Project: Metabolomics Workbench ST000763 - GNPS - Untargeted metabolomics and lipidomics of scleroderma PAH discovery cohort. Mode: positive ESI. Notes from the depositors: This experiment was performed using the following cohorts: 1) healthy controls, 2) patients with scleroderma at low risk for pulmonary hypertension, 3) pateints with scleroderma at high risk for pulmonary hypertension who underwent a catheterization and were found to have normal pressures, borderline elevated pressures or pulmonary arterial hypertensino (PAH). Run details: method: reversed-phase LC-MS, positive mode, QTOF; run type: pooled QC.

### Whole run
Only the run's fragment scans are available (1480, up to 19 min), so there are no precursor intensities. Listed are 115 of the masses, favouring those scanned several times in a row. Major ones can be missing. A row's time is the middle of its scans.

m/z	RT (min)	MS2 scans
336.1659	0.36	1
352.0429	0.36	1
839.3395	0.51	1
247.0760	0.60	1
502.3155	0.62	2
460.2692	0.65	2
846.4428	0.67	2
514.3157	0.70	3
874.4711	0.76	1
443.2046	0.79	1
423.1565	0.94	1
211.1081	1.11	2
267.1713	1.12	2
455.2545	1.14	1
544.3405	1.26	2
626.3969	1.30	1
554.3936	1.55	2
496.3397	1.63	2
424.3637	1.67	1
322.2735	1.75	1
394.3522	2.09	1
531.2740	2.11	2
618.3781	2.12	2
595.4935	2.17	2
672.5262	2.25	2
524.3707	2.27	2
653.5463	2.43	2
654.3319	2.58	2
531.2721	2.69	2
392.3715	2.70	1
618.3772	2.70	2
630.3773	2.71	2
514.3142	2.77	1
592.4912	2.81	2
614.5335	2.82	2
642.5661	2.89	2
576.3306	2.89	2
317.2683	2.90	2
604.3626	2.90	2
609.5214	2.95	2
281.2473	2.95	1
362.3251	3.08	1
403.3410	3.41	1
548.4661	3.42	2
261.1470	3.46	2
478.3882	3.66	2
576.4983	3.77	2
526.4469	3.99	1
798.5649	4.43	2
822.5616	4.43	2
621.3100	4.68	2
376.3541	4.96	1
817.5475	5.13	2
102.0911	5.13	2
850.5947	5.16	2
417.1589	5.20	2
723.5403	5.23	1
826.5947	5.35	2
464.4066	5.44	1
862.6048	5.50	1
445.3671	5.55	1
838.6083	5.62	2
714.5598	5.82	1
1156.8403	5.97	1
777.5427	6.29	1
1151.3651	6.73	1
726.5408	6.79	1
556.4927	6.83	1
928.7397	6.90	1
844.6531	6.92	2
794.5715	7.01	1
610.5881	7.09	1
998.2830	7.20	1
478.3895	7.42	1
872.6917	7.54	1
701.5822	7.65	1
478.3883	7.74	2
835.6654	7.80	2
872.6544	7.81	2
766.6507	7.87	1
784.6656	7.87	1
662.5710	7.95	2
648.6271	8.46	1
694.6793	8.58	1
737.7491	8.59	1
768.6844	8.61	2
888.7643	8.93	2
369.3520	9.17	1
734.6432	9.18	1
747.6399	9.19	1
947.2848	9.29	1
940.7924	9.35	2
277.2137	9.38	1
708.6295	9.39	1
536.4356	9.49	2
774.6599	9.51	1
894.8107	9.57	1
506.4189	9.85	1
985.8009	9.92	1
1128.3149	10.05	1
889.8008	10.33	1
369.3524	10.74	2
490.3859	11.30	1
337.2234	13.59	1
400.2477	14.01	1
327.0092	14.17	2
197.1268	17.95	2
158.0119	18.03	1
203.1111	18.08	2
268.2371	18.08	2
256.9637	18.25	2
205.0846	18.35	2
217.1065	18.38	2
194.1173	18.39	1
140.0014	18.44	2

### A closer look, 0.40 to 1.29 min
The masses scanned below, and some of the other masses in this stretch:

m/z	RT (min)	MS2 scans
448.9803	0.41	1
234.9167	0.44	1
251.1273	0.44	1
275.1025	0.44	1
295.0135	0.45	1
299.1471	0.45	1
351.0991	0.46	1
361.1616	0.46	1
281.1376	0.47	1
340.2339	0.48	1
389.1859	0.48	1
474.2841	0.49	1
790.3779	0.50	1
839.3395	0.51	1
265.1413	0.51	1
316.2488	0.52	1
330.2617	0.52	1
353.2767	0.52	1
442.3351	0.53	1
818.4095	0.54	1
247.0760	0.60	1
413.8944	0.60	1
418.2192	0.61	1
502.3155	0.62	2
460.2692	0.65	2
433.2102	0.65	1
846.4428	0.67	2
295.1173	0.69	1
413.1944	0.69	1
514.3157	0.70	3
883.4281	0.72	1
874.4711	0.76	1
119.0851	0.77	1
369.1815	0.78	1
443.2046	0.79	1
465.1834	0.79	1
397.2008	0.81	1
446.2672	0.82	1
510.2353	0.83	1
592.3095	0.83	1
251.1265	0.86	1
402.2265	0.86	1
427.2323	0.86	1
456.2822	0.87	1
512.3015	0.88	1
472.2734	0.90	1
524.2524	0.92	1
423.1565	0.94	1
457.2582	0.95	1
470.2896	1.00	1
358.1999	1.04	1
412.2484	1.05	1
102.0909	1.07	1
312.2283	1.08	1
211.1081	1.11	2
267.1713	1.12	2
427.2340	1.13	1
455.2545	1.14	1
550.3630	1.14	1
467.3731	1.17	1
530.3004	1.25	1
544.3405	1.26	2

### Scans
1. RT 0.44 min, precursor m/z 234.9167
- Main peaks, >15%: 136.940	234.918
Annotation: Likely inorganic or metal-containing ion. Confidence 0.65.

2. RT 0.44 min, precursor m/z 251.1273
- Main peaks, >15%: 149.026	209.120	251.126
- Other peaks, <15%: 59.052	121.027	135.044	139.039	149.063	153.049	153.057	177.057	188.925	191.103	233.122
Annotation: Tentative composition C14H19O4+. A better scan would help confirm this. Much of the strong signal is not assigned to this ion.

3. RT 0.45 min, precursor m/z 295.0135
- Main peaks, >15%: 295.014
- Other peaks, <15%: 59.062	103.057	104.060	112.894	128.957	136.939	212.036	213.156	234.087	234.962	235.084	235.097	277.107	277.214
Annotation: Likely inorganic or metal-containing ion. A better scan would help confirm this. Confidence 0.78.

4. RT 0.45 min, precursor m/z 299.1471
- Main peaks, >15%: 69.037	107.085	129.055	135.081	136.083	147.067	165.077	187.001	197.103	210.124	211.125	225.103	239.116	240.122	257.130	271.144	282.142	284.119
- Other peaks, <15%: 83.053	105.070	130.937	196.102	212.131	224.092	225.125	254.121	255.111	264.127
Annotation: Small ions: 135.081 C9H11O+, 129.055 C6H9O3+, 107.085 C8H11+, 105.070 C8H9+. No confident formula. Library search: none.

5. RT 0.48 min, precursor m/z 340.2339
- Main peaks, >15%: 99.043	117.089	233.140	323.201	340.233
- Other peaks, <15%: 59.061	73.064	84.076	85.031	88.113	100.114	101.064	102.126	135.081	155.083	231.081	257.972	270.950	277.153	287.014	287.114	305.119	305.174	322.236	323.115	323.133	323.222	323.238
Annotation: Tentative composition C15H34NO7+. A better scan would help confirm this.

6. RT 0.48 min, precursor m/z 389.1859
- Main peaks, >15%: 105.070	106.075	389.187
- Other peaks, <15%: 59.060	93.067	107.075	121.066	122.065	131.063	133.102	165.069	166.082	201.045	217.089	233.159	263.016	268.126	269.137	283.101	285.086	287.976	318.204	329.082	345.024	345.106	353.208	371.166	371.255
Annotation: Small ions: 133.102 C10H13+, 121.066 C8H9O+, 105.070 C8H9+. No confident formula. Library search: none.

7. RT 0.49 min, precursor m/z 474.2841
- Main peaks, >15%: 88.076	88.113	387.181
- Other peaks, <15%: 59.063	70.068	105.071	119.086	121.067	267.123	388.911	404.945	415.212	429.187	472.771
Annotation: Small ions: 119.086 C9H11+, 88.113 C5H14N+, 88.076 C4H10NO+. Ranked ion formulas (unconfirmed): C27H40NO6+, score 0.48. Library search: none.

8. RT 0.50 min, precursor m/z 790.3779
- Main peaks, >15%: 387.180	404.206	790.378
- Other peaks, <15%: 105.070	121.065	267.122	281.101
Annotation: Tentative composition C44H56NO12+. Another ion of the same compound would help confirm this. Confidence 0.68.
Peak formulas, by exact mass: 105.070: C8H9+; 267.122: C14H19O5+; 387.180: C22H27O6+; 404.206: C22H30NO6+; 790.378: C44H56NO12+ precursor

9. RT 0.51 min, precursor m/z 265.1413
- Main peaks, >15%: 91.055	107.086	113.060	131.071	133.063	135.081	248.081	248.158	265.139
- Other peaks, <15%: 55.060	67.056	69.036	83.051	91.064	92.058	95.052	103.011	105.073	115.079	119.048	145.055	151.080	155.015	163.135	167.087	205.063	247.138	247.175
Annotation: Small ions: 131.071 C6H11O3+, 113.060 C6H9O2+, 107.086 C8H11+. No confident formula. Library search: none.

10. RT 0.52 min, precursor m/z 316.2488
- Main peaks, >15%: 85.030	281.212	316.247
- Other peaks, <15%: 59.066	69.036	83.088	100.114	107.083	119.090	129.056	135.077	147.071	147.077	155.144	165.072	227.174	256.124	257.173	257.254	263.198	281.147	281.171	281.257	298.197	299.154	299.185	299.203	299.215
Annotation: Tentative composition C17H34NO4+.

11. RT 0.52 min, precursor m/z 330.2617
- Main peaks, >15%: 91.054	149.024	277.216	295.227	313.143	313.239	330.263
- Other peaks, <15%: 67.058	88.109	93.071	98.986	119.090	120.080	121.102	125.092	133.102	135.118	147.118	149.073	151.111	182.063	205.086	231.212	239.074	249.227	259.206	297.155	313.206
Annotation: Small ions: 121.102 C9H13+, 91.054 C7H7+. Possible markers: 91.054 (benzyl or tropylium). No confident formula. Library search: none.

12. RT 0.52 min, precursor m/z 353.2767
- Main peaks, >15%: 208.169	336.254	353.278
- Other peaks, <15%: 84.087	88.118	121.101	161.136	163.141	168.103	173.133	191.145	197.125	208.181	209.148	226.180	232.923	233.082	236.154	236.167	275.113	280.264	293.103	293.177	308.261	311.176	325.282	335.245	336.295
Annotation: Precursor loses CO to 325.282. Small ions: 121.101 C9H13+. No confident formula. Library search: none.

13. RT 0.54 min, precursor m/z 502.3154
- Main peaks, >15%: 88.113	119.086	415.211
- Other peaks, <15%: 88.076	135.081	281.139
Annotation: Ranked ion formulas (unconfirmed): C29H44NO6+, score 0.70. If C29H44NO6+: peaks explained: 415.211 C24H31O6+, 119.086 C9H11+. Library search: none.

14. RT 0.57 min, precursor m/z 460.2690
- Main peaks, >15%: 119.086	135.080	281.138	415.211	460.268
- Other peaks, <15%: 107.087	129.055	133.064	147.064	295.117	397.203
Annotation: Tentative composition C26H38NO6+. Confidence 0.59.
Peak formulas, by exact mass: 119.086: C9H11+; 135.080: C9H11O+; 281.138: C15H21O5+; 415.211: C24H31O6+; 460.268: C26H38NO6+ precursor

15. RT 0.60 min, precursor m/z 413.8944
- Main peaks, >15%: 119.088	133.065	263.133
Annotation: Likely inorganic or metal-containing ion. A better scan would help confirm this. Confidence 0.78.

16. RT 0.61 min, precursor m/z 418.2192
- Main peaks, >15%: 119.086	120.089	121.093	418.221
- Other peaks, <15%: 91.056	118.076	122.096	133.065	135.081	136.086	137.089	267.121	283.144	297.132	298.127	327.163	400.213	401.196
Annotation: Small ions: 135.081 C9H11O+, 119.086 C9H11+. No confident formula. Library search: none.

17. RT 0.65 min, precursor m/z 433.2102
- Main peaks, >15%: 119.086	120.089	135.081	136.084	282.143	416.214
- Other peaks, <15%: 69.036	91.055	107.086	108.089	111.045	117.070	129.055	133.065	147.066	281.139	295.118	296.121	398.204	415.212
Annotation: Small ions: 135.081 C9H11O+, 119.086 C9H11+, 107.086 C8H11+. No confident formula. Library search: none.

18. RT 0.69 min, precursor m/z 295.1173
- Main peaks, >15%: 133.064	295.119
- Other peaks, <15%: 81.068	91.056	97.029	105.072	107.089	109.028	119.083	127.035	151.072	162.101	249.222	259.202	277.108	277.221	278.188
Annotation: Tentative composition C15H19O6+. A better scan would help confirm this. Confidence 0.76.
Peak formulas, by exact mass: 97.029: C5H5O2+; 133.064: C9H9O+; 295.119: C15H19O6+ precursor

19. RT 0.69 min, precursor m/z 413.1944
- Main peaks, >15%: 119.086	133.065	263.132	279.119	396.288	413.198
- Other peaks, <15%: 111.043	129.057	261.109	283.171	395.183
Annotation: Ion C24H29O6+, likely [M+H]+ of C24H28O6; structure open. Confidence 0.87.
Peak formulas, by exact mass: 119.086: C9H11+; 133.065: C9H9O+; 279.119: C22H15+; 283.171: C19H23O2+; 413.198: C24H29O6+ precursor

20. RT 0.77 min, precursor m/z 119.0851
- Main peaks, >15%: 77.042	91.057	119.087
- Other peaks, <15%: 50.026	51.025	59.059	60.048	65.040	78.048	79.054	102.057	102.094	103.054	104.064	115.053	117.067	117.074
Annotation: Small ions: 103.054 C8H7+, 79.054 C6H7+. No confident formula. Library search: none.

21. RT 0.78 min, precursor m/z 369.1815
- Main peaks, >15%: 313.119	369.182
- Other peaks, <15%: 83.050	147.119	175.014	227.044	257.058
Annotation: Tentative composition C21H25N2O4+. Confidence 0.73.
Peak formulas, by exact mass: 83.050: C5H7O+; 313.119: C17H17N2O4+; 369.182: C21H25N2O4+ precursor

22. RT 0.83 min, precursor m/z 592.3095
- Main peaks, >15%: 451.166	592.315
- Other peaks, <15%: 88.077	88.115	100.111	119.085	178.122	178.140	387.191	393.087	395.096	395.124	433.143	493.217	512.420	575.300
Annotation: Small ions: 119.085 C9H11+, 100.111 C6H14N+. No confident formula. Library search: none.

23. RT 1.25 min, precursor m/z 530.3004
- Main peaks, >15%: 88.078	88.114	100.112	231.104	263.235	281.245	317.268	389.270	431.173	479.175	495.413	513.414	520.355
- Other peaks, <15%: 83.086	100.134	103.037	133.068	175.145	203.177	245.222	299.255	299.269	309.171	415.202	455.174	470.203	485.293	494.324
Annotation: Precursor loses HCl to 494.324. Small ions: 100.112 C6H14N+, 83.086 C6H11+. No confident formula. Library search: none.

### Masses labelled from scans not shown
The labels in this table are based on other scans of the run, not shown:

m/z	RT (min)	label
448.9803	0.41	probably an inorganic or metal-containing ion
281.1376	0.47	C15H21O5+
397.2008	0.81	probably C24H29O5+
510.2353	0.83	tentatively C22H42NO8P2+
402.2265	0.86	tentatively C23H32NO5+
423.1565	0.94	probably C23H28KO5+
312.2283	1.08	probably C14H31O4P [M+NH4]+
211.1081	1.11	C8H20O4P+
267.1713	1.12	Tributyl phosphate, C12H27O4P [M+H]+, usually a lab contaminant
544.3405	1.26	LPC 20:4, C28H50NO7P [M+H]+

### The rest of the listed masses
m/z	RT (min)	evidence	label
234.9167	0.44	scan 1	probably an inorganic or metal-containing ion
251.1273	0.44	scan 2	tentatively C14H19O4+ (the spectrum may be mixed)
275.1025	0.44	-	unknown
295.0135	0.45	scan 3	probably an inorganic or metal-containing ion
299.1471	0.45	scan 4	unknown
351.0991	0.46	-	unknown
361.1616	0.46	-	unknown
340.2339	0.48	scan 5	tentatively C15H34NO7+
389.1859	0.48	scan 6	unknown
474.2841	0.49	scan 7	unknown
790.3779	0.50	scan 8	tentatively C44H56NO12+
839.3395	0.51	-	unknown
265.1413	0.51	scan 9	unknown
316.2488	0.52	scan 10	tentatively C17H34NO4+
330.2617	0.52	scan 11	unknown
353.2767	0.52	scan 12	unknown
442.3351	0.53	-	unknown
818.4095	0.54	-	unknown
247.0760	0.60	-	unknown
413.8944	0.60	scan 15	probably an inorganic or metal-containing ion
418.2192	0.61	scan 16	unknown
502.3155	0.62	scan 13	unknown
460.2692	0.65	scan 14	tentatively C26H38NO6+
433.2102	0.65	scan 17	unknown
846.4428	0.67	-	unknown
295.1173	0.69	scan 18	tentatively C15H19O6+
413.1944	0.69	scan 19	probably C24H28O6 [M+H]+
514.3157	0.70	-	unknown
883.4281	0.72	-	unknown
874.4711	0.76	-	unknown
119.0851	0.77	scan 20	unknown
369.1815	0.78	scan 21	tentatively C21H25N2O4+
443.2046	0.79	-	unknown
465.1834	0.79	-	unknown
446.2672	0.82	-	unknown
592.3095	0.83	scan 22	unknown
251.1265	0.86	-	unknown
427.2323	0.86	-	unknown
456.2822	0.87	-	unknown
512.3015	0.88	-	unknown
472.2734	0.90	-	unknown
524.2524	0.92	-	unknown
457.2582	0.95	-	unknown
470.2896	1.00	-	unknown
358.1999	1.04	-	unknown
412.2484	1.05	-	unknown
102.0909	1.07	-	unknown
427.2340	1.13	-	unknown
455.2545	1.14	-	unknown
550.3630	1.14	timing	probably [2M+NH4]+ of the molecule that gives 267.1713 (Tributyl phosphate), usually a lab contaminant
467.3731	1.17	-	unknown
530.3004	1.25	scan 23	unknown

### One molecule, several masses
- At 1.12 min, 2 masses probably come from one molecule, Tributyl phosphate (C12H27O4P), usually a lab contaminant: 267.1713 [M+H]+ and 550.3630 [2M+NH4]+.